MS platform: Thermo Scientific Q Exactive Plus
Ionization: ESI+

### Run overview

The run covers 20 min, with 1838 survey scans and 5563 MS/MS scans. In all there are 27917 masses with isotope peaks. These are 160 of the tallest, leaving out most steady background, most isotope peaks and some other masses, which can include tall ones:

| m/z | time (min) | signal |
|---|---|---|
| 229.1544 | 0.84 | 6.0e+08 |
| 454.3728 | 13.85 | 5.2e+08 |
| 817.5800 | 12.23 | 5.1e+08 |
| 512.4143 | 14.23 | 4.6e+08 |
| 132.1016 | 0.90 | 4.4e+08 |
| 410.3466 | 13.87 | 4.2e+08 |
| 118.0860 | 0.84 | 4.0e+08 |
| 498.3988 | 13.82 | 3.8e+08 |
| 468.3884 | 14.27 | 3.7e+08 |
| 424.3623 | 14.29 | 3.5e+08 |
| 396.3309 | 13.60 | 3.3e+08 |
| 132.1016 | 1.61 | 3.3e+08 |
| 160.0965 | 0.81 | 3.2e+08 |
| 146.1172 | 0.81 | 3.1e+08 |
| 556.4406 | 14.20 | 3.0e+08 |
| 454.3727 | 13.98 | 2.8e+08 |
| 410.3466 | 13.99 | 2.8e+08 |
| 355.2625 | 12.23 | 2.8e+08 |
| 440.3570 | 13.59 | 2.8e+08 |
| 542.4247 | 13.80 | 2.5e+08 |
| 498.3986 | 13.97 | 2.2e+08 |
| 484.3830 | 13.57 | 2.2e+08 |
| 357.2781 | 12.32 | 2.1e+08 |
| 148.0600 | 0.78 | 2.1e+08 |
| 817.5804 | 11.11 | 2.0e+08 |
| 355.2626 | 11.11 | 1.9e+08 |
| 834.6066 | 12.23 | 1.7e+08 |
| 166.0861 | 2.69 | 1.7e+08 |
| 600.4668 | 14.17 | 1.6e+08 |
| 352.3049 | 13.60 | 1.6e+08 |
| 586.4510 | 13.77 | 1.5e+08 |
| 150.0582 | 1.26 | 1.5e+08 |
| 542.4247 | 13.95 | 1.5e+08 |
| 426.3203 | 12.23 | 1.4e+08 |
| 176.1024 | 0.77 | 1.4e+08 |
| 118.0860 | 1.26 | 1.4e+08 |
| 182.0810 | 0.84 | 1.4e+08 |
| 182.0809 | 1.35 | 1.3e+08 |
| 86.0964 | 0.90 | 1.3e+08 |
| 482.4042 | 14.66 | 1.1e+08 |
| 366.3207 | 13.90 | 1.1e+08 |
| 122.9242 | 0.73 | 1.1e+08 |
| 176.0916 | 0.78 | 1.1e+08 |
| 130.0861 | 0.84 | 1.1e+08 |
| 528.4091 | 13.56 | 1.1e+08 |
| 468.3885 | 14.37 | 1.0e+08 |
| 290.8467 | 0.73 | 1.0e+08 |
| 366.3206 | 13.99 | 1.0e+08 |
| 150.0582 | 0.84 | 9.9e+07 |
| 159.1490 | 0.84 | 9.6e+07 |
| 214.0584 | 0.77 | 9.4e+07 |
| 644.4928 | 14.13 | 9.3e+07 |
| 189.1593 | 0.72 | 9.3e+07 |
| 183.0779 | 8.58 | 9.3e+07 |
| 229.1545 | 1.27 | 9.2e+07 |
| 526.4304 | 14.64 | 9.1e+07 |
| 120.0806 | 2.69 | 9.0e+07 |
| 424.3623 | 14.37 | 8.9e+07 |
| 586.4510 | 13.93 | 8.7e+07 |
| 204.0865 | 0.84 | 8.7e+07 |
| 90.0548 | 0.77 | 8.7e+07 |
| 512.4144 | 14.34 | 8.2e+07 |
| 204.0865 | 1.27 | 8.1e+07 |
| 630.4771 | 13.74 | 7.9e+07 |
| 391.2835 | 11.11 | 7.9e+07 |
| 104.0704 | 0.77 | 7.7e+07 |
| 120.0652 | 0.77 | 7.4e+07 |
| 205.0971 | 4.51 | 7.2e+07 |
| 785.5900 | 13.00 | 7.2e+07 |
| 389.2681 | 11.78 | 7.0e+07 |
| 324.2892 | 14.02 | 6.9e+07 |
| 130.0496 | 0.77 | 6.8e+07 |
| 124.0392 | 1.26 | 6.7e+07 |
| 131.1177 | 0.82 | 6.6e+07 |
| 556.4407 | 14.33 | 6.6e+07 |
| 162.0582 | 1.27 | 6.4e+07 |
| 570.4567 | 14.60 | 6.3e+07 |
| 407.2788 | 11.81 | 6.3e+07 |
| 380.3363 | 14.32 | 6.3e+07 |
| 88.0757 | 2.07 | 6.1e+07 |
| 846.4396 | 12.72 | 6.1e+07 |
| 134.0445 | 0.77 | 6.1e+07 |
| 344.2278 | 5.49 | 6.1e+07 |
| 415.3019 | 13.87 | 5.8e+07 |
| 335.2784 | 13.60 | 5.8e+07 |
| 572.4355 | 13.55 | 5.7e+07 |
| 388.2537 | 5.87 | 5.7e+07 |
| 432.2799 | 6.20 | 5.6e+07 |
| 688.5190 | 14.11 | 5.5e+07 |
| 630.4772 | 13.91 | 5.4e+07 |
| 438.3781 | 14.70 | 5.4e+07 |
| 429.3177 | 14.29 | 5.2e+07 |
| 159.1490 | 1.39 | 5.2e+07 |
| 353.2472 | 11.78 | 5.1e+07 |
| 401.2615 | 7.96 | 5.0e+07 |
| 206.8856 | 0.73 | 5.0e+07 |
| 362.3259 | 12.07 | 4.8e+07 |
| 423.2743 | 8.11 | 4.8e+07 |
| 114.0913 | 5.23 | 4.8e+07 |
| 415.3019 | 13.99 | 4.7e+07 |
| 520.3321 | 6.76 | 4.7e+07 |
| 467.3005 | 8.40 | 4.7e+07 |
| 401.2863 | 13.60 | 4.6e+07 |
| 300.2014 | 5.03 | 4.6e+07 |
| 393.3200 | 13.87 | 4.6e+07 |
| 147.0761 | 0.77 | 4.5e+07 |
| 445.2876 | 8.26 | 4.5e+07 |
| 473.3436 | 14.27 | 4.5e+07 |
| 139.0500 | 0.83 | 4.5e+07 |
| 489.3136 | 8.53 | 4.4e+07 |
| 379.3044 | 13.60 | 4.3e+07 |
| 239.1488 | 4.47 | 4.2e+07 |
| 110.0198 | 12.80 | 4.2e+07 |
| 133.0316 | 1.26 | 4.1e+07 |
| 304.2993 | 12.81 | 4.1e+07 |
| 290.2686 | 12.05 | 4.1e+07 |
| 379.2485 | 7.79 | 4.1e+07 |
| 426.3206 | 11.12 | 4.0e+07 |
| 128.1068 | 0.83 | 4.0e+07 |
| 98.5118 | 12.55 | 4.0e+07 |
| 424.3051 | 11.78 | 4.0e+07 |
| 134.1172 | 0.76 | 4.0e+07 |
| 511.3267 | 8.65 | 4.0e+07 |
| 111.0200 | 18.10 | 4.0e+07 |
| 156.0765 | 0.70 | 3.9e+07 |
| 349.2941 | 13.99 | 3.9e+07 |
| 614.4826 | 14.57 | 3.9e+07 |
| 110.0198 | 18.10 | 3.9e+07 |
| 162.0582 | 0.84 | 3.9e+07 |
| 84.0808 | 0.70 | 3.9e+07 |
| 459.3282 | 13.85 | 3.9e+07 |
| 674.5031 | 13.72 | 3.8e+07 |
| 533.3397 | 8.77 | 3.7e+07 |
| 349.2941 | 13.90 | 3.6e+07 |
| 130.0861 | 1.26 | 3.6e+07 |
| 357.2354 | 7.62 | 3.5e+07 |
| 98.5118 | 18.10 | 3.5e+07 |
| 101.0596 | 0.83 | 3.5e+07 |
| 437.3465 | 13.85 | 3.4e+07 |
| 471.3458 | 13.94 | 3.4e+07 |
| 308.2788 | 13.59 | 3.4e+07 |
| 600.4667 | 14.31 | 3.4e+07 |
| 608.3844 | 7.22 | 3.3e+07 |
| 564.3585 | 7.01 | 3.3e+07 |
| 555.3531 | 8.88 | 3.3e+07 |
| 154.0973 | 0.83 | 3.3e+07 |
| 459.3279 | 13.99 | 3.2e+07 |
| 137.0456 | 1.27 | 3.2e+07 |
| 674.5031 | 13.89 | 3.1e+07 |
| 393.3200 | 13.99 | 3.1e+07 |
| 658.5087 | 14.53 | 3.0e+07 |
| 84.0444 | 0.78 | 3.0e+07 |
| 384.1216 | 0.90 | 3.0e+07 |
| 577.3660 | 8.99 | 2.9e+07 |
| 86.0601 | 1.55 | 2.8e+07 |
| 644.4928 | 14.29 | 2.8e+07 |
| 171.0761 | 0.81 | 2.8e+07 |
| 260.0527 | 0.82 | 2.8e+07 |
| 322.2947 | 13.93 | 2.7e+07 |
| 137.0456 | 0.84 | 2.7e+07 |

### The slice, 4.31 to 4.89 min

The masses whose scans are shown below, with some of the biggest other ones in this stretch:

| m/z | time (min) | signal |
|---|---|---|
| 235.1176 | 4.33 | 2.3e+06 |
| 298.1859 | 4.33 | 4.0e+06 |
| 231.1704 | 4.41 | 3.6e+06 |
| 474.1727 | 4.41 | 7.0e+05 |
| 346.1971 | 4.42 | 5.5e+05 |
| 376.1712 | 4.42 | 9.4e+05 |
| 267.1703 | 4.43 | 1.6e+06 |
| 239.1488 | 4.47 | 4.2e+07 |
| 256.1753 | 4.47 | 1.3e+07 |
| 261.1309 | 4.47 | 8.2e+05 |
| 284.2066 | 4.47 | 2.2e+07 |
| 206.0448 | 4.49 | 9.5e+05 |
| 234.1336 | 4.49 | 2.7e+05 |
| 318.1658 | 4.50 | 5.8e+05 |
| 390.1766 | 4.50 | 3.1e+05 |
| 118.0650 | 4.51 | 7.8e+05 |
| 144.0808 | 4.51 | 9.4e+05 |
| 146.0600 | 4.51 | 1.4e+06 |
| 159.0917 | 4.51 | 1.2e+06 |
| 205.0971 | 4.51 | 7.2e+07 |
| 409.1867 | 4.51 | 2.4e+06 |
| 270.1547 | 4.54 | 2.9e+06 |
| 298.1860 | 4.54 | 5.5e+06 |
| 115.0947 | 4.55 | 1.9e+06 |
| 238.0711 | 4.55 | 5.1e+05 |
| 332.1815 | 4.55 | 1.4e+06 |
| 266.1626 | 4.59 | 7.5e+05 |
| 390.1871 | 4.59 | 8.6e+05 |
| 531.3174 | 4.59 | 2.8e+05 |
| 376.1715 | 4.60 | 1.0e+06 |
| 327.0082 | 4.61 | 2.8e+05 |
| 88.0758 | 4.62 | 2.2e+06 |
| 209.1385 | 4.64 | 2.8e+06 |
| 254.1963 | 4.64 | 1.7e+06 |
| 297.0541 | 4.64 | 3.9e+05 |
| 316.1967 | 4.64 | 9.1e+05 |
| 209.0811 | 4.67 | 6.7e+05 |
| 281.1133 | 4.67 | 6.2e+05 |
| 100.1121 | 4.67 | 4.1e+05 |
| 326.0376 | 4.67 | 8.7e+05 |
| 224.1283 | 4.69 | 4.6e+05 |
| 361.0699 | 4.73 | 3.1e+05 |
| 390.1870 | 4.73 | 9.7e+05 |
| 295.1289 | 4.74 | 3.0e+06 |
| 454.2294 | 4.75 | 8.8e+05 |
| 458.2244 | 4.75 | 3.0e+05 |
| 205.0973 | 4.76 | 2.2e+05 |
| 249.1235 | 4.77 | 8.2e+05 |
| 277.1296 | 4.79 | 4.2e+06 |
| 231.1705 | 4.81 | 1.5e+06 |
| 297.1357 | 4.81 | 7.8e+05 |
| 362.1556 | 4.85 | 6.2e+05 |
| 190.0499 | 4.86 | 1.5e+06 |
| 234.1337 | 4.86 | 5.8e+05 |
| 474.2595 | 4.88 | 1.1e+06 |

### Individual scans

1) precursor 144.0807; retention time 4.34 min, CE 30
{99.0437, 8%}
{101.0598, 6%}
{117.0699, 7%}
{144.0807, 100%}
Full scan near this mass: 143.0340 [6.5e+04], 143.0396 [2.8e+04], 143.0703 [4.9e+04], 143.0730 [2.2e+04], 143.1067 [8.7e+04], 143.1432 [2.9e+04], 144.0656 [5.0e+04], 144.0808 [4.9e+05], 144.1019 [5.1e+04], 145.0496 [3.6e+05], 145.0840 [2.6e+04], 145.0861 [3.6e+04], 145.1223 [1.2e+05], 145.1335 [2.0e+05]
Best ion formula, uncertain: C10H10N+.

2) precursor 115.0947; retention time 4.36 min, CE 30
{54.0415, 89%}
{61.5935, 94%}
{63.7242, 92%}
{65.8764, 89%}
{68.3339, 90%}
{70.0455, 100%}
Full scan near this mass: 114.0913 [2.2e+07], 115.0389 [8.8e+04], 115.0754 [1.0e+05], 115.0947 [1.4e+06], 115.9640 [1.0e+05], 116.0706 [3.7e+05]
Best ion formula, uncertain: C6H12NO+. The selected precursor is its M+1 isotope peak.

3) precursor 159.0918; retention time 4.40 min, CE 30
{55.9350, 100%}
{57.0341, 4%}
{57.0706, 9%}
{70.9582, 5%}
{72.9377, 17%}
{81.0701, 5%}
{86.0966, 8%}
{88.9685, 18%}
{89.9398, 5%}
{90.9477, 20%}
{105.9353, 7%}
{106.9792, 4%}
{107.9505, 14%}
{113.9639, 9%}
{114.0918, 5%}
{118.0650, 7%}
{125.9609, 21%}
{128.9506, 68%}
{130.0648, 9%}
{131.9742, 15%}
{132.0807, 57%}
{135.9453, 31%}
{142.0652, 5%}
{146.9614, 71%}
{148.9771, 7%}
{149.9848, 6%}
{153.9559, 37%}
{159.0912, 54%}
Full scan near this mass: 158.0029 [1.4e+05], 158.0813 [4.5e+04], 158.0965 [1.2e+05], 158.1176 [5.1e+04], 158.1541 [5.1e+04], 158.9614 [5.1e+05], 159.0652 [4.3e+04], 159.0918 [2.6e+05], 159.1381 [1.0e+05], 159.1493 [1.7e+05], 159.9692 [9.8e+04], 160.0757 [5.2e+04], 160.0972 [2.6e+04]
Likely inorganic or metal-containing ion. Estimated probability 0.80. The spectrum may be mixed.

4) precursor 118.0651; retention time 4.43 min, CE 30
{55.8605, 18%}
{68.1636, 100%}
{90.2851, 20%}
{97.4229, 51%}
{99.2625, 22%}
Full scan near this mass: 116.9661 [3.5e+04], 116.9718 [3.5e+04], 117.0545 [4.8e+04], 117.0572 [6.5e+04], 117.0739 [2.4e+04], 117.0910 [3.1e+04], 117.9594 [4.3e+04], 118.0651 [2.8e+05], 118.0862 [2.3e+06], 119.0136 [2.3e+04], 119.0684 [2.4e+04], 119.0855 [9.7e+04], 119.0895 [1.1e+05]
Ion formula C8H8N+; adduct and structure open. May be an in-source fragment. Some main peaks are unassigned, so the spectrum may be mixed. The spectrum may be mixed.

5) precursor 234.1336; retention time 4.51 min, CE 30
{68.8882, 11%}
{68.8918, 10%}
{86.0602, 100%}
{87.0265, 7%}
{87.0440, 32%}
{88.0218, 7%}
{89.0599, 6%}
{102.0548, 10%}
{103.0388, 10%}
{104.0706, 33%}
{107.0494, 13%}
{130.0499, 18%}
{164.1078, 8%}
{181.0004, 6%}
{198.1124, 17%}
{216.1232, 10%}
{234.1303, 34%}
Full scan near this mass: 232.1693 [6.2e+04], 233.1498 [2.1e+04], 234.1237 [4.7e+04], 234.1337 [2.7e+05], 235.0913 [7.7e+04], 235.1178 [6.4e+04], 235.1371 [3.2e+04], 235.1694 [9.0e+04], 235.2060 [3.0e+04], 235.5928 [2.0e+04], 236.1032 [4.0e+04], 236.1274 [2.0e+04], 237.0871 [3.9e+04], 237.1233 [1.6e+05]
C10H19NO5, [M+H]+: Hopantenic acid or an isomer (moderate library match). CC(C)(CO)C(O)C(=O)NCCCC(=O)O. Class: Organic acids and derivatives / Carboxylic acids and derivatives.
Peak assignments: 216.1232 = C10H18NO4+ (loss of H2O) | 198.1124 = C10H16NO3+ (loss of 2 H2O) | 130.0499 = C5H8NO3+ | 104.0706 = C4H10NO2+ | 87.0440 = C4H7O2+ | 86.0602 = C4H8NO+

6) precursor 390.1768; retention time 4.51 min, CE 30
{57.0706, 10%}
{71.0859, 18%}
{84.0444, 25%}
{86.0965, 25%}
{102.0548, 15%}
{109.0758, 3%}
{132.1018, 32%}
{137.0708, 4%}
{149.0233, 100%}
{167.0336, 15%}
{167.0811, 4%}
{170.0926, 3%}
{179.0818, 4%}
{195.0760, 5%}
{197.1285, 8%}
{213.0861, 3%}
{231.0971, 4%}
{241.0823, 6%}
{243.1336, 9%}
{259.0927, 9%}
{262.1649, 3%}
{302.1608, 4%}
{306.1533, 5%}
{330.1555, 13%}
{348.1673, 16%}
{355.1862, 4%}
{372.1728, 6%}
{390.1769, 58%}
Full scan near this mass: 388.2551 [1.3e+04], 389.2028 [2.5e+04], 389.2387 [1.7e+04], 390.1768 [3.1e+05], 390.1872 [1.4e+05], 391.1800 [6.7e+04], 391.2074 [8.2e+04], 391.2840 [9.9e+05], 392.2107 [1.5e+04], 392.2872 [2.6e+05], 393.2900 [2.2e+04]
Losses from the precursor: C2H2O to 348.1673, C2H4O2 to 330.1555. Small ions: 132.1018 C6H14NO2+, 102.0548 C4H8NO2+, 86.0965 C5H12N+, 84.0444 C4H6NO+, 71.0859 C5H11+, 57.0706 C4H9+. Possible markers: 86.0965 (leucine or isoleucine immonium), 84.0444 (glutamate or glutamine fragment).

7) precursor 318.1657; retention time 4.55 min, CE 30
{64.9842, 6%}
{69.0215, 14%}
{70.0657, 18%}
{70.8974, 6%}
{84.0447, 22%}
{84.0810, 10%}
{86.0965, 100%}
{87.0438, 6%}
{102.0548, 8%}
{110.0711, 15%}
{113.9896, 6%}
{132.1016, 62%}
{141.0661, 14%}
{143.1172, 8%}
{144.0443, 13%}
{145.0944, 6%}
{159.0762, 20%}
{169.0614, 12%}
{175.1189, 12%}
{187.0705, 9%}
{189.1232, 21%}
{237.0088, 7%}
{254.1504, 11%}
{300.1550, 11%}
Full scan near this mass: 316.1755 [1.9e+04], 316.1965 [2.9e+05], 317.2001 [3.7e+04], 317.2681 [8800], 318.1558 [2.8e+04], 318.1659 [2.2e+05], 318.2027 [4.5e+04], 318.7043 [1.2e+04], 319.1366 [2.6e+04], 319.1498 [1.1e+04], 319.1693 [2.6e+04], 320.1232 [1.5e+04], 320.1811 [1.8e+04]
Likely formula C13H23N3O6 ([M+H]+, ion C13H24N3O6+). Estimated probability 0.96. Class: Carboxylic acids and derivatives.
Peak assignments: 300.1550 = C13H22N3O5+ (loss of H2O) | 254.1504 = C12H20N3O3+ (loss of CH2O2 + H2O) | 189.1232 = C8H17N2O3+ | 187.0705 = C7H11N2O4+ | 169.0614 = C7H9N2O3+ | 159.0762 = C6H11N2O3+ | 144.0443 = C9H6NO+ | 143.1172 = C7H15N2O+ | 141.0661 = C6H9N2O2+ | 132.1016 = C6H14NO2+ | 110.0711 = C5H8N3+ | 102.0548 = C4H8NO2+ | 87.0438 = C4H7O2+ | 86.0965 = C5H12N+ | 84.0810 = C5H10N+ | 84.0447 = C4H6NO+ | 70.0657 = C4H8N+
Ranked candidates for C13H23N3O6 [M+H]+: Glu-Gly-Leu, CC(C)CC(NC(=O)CNC(=O)C(N)CCC(=O)O)C(=O)O, p=0.16 | Glu-Gly-Ile, CCC(C)C(NC(=O)CNC(=O)C(N)CCC(=O)O)C(=O)O, p=0.08 | not listed, p=0.76

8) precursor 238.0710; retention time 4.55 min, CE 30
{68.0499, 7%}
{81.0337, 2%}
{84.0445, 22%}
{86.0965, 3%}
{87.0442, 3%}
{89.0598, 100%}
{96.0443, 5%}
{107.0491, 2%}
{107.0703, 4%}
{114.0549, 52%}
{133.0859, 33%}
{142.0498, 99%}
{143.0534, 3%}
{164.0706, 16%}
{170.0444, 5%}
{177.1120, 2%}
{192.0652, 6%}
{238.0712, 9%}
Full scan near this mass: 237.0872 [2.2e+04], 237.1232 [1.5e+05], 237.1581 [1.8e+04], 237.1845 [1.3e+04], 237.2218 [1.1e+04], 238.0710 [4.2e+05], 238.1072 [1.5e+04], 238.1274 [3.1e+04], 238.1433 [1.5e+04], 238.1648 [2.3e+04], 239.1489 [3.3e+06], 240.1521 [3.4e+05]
Ion formula C11H12NO5+; adduct and structure open. Estimated probability 1.00.
Peak assignments: 238.0712 = C11H12NO5+ precursor | 192.0652 = C10H10NO3+ (loss of CH2O2) | 170.0444 = C7H8NO4+ (loss of C4H4O) | 164.0706 = C9H10NO2+ (loss of C2H2O3) | 142.0498 = C6H8NO3+ (loss of C5H4O2) | 114.0549 = C5H8NO2+ | 96.0443 = C5H6NO+ | 84.0445 = C4H6NO+ | 68.0499 = C4H6N+

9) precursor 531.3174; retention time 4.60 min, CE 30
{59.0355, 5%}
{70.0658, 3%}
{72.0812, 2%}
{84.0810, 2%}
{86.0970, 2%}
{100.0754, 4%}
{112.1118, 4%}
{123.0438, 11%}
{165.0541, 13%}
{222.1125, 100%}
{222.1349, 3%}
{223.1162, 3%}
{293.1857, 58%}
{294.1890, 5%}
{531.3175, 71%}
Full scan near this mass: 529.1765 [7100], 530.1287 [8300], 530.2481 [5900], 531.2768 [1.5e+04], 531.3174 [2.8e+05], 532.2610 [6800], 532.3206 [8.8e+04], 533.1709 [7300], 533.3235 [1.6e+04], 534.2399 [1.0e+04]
Likely Kukoamine A, O=C(CCc1ccc(O)c(O)c1)NCCCNCCCCNCCCNC(=O)CCc1ccc(O)c(O)c1 (C28H42N4O6, [M+H]+). Estimated probability 0.81. Class: Phenols.
Peak assignments: 531.3175 = C28H43N4O6+ precursor | 293.1857 = C16H25N2O3+ | 222.1125 = C12H16NO3+ | 165.0541 = C9H9O3+ | 123.0438 = C7H7O2+ | 112.1118 = C7H14N+
Ranked candidates for C28H42N4O6 [M+H]+: Kukoamine A, O=C(CCc1ccc(O)c(O)c1)NCCCNCCCCNCCCNC(=O)CCc1ccc(O)c(O)c1, p=0.81 | Kukoamine B, NCCCN(CCCCNCCCNC(=O)CCc1ccc(O)c(O)c1)C(=O)CCc1ccc(O)c(O)c1, p=0.14 | not listed, p=0.05

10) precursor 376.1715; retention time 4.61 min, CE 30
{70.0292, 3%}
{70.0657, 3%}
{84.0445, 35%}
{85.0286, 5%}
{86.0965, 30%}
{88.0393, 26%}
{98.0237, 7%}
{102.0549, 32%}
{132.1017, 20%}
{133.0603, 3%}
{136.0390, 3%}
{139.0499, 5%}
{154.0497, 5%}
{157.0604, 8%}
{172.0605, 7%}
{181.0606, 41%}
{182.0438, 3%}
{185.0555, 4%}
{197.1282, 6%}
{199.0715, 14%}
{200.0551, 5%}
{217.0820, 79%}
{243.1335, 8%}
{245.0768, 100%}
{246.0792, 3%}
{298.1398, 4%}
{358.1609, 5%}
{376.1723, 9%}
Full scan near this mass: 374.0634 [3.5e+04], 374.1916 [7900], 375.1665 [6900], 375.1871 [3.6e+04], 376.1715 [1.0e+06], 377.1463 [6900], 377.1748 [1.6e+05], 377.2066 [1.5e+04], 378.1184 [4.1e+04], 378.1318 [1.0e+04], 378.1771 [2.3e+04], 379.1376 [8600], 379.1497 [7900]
Likely formula C15H25N3O8 ([M+H]+, ion C15H26N3O8+). Estimated probability 0.99. Class: Polypeptides.
Peak assignments: 376.1723 = C15H26N3O8+ precursor | 358.1609 = C15H24N3O7+ (loss of H2O) | 245.0768 = C9H13N2O6+ | 243.1335 = C11H19N2O4+ | 217.0820 = C8H13N2O5+ | 200.0551 = C8H10NO5+ | 199.0715 = C8H11N2O4+ | 197.1282 = C10H17N2O2+ | 185.0555 = C7H9N2O4+ | 181.0606 = C8H9N2O3+ | 172.0605 = C7H10NO4+ | 157.0604 = C6H9N2O3+ | 154.0497 = C7H8NO3+ | 139.0499 = C6H7N2O2+ | 132.1017 = C6H14NO2+ | 102.0549 = C4H8NO2+ | 98.0237 = C4H4NO2+ | 88.0393 = C3H6NO2+ | 86.0965 = C5H12N+ | 85.0286 = C4H5O2+ | 84.0445 = C4H6NO+
Ranked candidates for C15H25N3O8 [M+H]+: Asp-Glu-Leu, CC(C)CC(NC(=O)C(CCC(=O)O)NC(=O)C(N)CC(=O)O)C(=O)O, p=0.10 | Asp-Glu-Ile, CCC(C)C(NC(=O)C(CCC(=O)O)NC(=O)C(N)CC(=O)O)C(=O)O, p=0.07 | Glu-Asp-Ile, CCC(C)C(NC(=O)C(CC(=O)O)NC(=O)C(N)CCC(=O)O)C(=O)O, p=0.04 | not listed, p=0.79

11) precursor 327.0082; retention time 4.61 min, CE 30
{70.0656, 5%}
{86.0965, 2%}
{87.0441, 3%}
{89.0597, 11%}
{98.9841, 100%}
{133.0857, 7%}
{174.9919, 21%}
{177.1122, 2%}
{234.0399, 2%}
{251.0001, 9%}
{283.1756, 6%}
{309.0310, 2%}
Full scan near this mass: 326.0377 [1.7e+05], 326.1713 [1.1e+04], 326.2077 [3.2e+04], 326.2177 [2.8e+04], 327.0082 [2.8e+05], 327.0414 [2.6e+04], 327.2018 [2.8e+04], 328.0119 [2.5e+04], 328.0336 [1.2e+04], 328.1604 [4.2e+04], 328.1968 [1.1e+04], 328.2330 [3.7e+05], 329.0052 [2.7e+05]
Ion formula C9H19Cl3O4P+; adduct and structure open. Estimated probability 0.98. Class: Organic phosphoric acids and derivatives.
Ranked candidates for C9H18Cl3O4P [M+H]+: Tris(1-chloro-2-propyl)phosphate, CC(CCl)OP(=O)(OC(C)CCl)OC(C)CCl, p=0.28 | bis(1-chloropropan-2-yl) 2-chloropropyl phosphate, CC(Cl)COP(=O)(OC(C)CCl)OC(C)CCl, p=0.05 | Tris(2-chloropropyl) phosphate, CC(Cl)COP(=O)(OCC(C)Cl)OCC(C)Cl, p=0.04 | not listed, p=0.63

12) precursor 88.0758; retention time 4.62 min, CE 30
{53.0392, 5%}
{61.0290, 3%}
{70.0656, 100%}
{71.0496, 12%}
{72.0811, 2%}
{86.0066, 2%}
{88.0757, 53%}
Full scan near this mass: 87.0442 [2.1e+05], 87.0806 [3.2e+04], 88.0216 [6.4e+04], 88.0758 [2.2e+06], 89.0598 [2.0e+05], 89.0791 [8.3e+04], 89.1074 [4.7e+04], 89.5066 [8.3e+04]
Likely formula C4H9NO ([M+H]+, ion C4H10NO+). Estimated probability 0.95.
Peak assignments: 88.0757 = C4H10NO+ precursor | 71.0496 = C4H7O+ (loss of NH3) | 70.0656 = C4H8N+ (loss of H2O) | 53.0392 = C4H5+ (loss of H2O + NH3)
Ranked candidates for C4H9NO [M+H]+: 3-iminobutan-2-ol, CC(=N)C(C)O, p=0.13 | 4-iminobutan-2-ol, CC(O)CC=N, p=0.08 | 4-iminobutan-1-ol, N=CCCCO, p=0.05 | not listed, p=0.74

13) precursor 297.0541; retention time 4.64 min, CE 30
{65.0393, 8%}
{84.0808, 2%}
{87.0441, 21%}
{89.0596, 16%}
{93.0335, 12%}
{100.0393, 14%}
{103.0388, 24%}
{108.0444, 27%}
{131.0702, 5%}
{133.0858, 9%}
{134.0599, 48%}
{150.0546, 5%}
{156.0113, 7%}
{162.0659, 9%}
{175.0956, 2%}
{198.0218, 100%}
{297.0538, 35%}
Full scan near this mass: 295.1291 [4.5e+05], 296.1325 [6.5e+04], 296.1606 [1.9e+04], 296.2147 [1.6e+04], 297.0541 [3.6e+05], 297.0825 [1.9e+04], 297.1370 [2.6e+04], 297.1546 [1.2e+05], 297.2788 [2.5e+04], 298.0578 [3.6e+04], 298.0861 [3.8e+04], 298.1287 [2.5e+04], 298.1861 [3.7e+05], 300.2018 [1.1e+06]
Likely formula C12H12N2O5S ([M+H]+, ion C12H13N2O5S+). Estimated probability 0.94. Class: Benzene and substituted derivatives.
Peak assignments: 297.0538 = C12H13N2O5S+ precursor | 198.0218 = C8H8NO3S+ (loss of C4H5NO2) | 156.0113 = C6H6NO2S+ | 150.0546 = C8H8NO2+ | 134.0599 = C8H8NO+ | 108.0444 = C6H6NO+ | 103.0388 = C4H7O3+ | 100.0393 = C4H6NO2+ | 93.0335 = C6H5O+ | 89.0596 = C4H9O2+ | 87.0441 = C4H7O2+ | 65.0393 = C5H5+

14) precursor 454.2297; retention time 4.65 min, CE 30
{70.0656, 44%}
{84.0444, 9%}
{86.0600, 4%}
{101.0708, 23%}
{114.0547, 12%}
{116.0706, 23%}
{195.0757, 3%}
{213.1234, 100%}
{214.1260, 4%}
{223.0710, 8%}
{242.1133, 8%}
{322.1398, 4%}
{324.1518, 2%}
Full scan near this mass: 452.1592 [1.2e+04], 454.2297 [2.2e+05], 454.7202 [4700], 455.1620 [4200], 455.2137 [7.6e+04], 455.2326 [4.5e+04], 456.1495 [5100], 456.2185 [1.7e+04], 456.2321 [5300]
Likely formula C20H31N5O7 ([M+H]+, ion C20H32N5O7+). Estimated probability 0.97. Class: Polypeptides.
Peak assignments: 242.1133 = C10H16N3O4+ | 223.0710 = C10H11N2O4+ | 213.1234 = C10H17N2O3+ | 116.0706 = C5H10NO2+ | 114.0547 = C5H8NO2+ | 101.0708 = C4H9N2O+ | 84.0444 = C4H6NO+ | 70.0656 = C4H8N+
Ranked candidates for C20H31N5O7 [M+H]+: CC(=O)NC(C)C(=O)NC(CCC(N)=O)C(=O)N1CCCC1C(=O)N1CCCC1C(=O)O (in silico), p=0.22 | not listed, p=0.78

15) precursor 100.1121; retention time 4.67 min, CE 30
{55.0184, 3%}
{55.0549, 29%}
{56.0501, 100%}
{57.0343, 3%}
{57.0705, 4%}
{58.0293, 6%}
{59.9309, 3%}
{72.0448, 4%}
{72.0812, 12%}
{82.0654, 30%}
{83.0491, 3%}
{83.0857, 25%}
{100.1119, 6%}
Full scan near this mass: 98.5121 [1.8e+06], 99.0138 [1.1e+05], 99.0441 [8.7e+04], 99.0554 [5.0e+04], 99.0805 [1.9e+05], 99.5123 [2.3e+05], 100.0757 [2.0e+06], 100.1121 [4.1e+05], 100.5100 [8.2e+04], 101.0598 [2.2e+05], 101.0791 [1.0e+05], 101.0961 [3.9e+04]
Likely formula C6H13N ([M+H]+, ion C6H14N+). Estimated probability 0.98.
Peak assignments: 100.1119 = C6H14N+ precursor | 83.0857 = C6H11+ (loss of NH3) | 72.0812 = C4H10N+ (loss of C2H4) | 56.0501 = C3H6N+ (loss of C3H8) | 55.0549 = C4H7+ (loss of C2H7N)
Ranked candidates for C6H13N [M+H]+: Cyclohexylamine, NC1CCCCC1, p=0.44 | not listed, p=0.56

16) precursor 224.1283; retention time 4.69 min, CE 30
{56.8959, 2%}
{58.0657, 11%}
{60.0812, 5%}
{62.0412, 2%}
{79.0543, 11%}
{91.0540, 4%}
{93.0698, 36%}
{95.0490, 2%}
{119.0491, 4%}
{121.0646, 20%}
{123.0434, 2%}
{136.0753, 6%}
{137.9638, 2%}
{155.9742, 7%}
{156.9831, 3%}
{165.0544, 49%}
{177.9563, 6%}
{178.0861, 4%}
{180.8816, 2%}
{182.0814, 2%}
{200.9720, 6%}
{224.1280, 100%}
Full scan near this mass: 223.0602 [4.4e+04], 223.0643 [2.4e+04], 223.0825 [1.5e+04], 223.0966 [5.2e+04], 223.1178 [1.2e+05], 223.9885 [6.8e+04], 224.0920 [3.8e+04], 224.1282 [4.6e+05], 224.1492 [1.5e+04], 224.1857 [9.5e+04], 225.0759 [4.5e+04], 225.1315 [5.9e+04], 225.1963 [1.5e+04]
Ion formula C12H18NO3+; adduct and structure open. Estimated probability 1.00.
Peak assignments: 224.1280 = C12H18NO3+ precursor | 182.0814 = C9H12NO3+ (loss of C3H6) | 178.0861 = C10H12NO2+ (loss of C2H6O) | 165.0544 = C9H9O3+ (loss of C3H9N) | 136.0753 = C8H10NO+ (loss of C4H8O2) | 123.0434 = C7H7O2+ | 121.0646 = C8H9O+ | 119.0491 = C8H7O+ | 93.0698 = C7H9+ | 91.0540 = C7H7+ | 79.0543 = C6H7+ | 60.0812 = C3H10N+ | 58.0657 = C3H8N+

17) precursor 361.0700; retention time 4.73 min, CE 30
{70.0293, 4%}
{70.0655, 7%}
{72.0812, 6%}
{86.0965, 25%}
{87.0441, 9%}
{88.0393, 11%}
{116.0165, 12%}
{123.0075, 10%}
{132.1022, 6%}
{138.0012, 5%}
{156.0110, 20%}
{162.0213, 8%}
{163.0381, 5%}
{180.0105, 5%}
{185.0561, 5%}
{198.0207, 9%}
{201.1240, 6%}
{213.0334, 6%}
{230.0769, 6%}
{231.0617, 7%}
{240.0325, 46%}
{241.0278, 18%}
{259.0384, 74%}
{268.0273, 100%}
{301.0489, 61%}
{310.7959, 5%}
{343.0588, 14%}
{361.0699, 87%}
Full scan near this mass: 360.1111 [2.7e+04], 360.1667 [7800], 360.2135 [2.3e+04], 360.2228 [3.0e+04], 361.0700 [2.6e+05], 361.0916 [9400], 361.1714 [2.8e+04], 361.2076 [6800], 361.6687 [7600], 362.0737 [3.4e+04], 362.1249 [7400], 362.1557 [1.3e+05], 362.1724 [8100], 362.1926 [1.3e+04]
Likely formula C13H16N2O8S ([M+H]+, ion C13H17N2O8S+). Estimated probability 0.78.
Peak assignments: 361.0699 = C13H17N2O8S+ precursor | 343.0588 = C13H15N2O7S+ (loss of H2O) | 301.0489 = C11H13N2O6S+ (loss of C2H4O2) | 268.0273 = C11H10NO5S+ (loss of C2H7NO3) | 259.0384 = C9H11N2O5S+ | 241.0278 = C9H9N2O4S+ | 240.0325 = C10H10NO4S+ | 231.0617 = C8H11N2O6+ | 213.0334 = C8H9N2O3S+ | 185.0561 = C7H9N2O4+ | 180.0105 = C8H6NO2S+ | 163.0381 = C9H7O3+ | 162.0213 = C5H8NO3S+ | 156.0110 = C6H6NO2S+ | 138.0012 = C6H4NOS+ | 116.0165 = C4H6NOS+ | 88.0393 = C3H6NO2+ | 87.0441 = C4H7O2+ | 86.0965 = C5H12N+ | 72.0812 = C4H10N+ | 70.0655 = C4H8N+ | 70.0293 = C3H4NO+

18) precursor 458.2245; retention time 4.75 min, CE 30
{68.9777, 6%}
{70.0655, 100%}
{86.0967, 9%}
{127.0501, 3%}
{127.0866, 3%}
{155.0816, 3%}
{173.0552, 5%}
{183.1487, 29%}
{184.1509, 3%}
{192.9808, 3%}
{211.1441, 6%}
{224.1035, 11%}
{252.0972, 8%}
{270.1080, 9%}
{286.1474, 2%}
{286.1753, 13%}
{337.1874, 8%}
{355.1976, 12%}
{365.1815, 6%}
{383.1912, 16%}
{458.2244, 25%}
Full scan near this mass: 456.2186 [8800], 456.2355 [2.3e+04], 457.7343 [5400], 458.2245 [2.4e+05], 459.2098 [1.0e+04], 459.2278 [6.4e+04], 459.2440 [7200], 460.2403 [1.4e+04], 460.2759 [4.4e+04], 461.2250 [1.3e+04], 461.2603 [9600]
Likely formula C19H31N5O8 ([M+H]+, ion C19H32N5O8+). Estimated probability 0.98. Class: Polypeptides.
Peak assignments: 458.2244 = C19H32N5O8+ precursor | 383.1912 = C17H27N4O6+ (loss of C2H5NO2) | 365.1815 = C17H25N4O5+ (loss of C2H7NO3) | 355.1976 = C16H27N4O5+ | 337.1874 = C16H25N4O4+ | 286.1753 = C13H24N3O4+ | 270.1080 = C11H16N3O5+ | 252.0972 = C11H14N3O4+ | 224.1035 = C10H14N3O3+ | 211.1441 = C11H19N2O2+ | 183.1487 = C10H19N2O+ | 173.0552 = C6H9N2O4+ | 86.0967 = C5H12N+ | 70.0655 = C4H8N+

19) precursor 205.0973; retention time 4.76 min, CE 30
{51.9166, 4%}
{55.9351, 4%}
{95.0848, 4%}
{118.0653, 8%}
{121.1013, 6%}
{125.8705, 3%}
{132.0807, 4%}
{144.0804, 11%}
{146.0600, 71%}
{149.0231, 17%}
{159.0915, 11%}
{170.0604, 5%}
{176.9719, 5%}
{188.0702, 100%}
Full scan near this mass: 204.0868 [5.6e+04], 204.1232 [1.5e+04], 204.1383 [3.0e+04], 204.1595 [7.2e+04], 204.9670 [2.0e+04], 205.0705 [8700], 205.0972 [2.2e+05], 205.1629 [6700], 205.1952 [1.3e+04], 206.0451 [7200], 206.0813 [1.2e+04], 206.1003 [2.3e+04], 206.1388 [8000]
[M+H]+ of Tryptophan (C11H12N2O2); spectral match. C(N)(Cc1c[nH]c2ccccc12)C(=O)O The spectrum does not separate it from O=C(O)CNCc1c[nH]c2ccccc12.
Peak assignments: 188.0702 = C11H10NO2+ (loss of NH3) | 170.0604 = C11H8NO+ (loss of H2O + NH3) | 159.0915 = C10H11N2+ (loss of CH2O2) | 146.0600 = C9H8NO+ (loss of C2H5NO) | 144.0804 = C10H10N+ (loss of CH3NO2) | 132.0807 = C9H10N+ (loss of C2H3NO2) | 118.0653 = C8H8N+ (loss of C3H5NO2)

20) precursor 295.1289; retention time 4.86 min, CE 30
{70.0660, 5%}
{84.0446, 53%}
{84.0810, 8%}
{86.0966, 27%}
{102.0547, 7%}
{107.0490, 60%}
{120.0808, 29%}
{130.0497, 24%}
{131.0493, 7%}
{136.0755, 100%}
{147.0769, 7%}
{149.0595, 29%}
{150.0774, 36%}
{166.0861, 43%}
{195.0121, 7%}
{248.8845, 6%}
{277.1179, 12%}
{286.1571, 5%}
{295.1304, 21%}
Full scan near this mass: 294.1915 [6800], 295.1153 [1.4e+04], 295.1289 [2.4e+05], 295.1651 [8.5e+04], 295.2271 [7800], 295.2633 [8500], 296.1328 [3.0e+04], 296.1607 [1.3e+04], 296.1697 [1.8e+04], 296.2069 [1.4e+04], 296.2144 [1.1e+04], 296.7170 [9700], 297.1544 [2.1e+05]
[M+H]+ of C14H18N2O5; probably Glutamylphenylalanine, NC(CCC(=O)NC(Cc1ccccc1)C(=O)O)C(=O)O or a near isomer. Estimated probability 0.76. Class: Carboxylic acids and derivatives.
Peak assignments: 295.1304 = C14H19N2O5+ precursor | 277.1179 = C14H17N2O4+ (loss of H2O) | 166.0861 = C9H12NO2+ | 149.0595 = C9H9O2+ | 147.0769 = C5H11N2O3+ | 136.0755 = C8H10NO+ | 131.0493 = C9H7O+ | 130.0497 = C5H8NO3+ | 120.0808 = C8H10N+ | 107.0490 = C7H7O+ | 102.0547 = C4H8NO2+ | 86.0966 = C5H12N+ | 84.0810 = C5H10N+ | 84.0446 = C4H6NO+ | 70.0660 = C4H8N+
Ranked candidates for C14H18N2O5 [M+H]+: Glutamylphenylalanine, NC(CCC(=O)NC(Cc1ccccc1)C(=O)O)C(=O)O, p=0.44 | NC(CCC(=O)O)C(=O)NC(C=O)Cc1ccc(O)cc1, p=0.07 | NC(CCC(=O)NC(CC(=O)O)c1ccccc1)C(=O)O, p=0.03 | not listed, p=0.46

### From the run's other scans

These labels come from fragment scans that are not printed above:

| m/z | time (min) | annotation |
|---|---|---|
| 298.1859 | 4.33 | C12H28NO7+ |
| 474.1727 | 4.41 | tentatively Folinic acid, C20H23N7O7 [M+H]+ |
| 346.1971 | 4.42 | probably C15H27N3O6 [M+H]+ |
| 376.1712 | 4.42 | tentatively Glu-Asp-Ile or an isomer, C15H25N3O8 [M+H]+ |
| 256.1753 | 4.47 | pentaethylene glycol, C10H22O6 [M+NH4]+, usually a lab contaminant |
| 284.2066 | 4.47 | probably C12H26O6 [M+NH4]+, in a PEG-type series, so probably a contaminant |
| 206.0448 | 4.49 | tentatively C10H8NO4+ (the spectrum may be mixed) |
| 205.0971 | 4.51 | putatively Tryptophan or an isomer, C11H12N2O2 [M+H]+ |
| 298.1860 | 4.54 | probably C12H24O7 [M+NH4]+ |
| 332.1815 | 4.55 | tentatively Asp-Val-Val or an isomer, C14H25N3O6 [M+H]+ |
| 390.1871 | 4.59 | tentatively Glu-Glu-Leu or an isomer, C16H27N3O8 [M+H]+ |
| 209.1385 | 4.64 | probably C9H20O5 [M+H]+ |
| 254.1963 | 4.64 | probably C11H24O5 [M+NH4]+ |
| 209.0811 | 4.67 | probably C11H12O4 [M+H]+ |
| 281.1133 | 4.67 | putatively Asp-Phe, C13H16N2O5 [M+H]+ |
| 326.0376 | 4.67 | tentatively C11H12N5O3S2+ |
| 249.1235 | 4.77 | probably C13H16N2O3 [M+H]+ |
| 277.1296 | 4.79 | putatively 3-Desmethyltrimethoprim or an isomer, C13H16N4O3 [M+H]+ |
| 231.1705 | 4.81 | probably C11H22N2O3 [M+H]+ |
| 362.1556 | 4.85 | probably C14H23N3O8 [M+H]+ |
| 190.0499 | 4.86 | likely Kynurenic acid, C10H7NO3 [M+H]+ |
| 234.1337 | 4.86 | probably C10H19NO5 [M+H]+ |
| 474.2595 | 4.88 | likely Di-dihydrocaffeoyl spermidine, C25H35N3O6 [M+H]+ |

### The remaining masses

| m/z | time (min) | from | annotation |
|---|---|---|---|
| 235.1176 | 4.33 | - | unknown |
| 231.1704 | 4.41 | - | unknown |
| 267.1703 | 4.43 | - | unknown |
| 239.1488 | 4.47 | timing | probably [M+H]+ of the molecule that gives 256.1753 (pentaethylene glycol), usually a lab contaminant |
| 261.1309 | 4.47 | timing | probably [M+Na]+ of the molecule that gives 256.1753 (pentaethylene glycol), usually a lab contaminant |
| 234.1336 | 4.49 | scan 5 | tentatively Hopantenic acid or an isomer, C10H19NO5 [M+H]+ |
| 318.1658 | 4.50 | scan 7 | probably C13H23N3O6 [M+H]+ |
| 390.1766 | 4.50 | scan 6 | unknown |
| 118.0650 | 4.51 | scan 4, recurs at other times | probably C8H8N+ (the spectrum may be mixed) (perhaps background, or a peak's tail) |
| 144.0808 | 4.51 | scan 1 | tentatively C10H10N+ |
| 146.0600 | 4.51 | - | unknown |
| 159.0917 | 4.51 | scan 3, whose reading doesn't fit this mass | unknown |
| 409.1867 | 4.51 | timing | probably [2M+H]+ of the molecule that gives 205.0971 (putatively Tryptophan or an isomer) |
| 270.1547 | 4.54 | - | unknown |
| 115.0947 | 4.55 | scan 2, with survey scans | probably an isotope peak of 114.0913 |
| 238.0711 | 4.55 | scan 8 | C11H12NO5+ |
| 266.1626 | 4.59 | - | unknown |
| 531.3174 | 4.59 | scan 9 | likely Kukoamine A, C28H42N4O6 [M+H]+ |
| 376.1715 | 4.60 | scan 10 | probably C15H25N3O8 [M+H]+ |
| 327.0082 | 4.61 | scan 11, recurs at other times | C9H19Cl3O4P+ (perhaps background, or a peak's tail) |
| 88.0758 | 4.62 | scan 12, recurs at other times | probably C4H9NO [M+H]+ (perhaps background, or a peak's tail) |
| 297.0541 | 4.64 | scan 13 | probably C12H12N2O5S [M+H]+ |
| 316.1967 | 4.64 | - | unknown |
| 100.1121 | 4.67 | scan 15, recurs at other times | probably C6H13N [M+H]+ (perhaps background, or a peak's tail) |
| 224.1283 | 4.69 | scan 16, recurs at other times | C12H18NO3+ (perhaps background, or a peak's tail) |
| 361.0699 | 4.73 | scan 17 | probably C13H16N2O8S [M+H]+ |
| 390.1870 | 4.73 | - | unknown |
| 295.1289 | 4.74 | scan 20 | likely Glutamylphenylalanine or an isomer, C14H18N2O5 [M+H]+ |
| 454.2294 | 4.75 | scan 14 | probably C20H31N5O7 [M+H]+ |
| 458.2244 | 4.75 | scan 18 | probably C19H31N5O8 [M+H]+ |
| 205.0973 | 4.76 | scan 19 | putatively Tryptophan or an isomer, C11H12N2O2 [M+H]+ |
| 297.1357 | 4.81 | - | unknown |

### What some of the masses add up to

- At 4.47 min, 3 masses probably come from one molecule, pentaethylene glycol (C10H22O6), usually a lab contaminant: 256.1753 [M+NH4]+, 239.1488 [M+H]+ and 261.1309 [M+Na]+.
- At 4.51 min, 2 masses probably come from one molecule, putatively Tryptophan or an isomer (C11H12N2O2): 205.0971 [M+H]+ and 409.1867 [2M+H]+.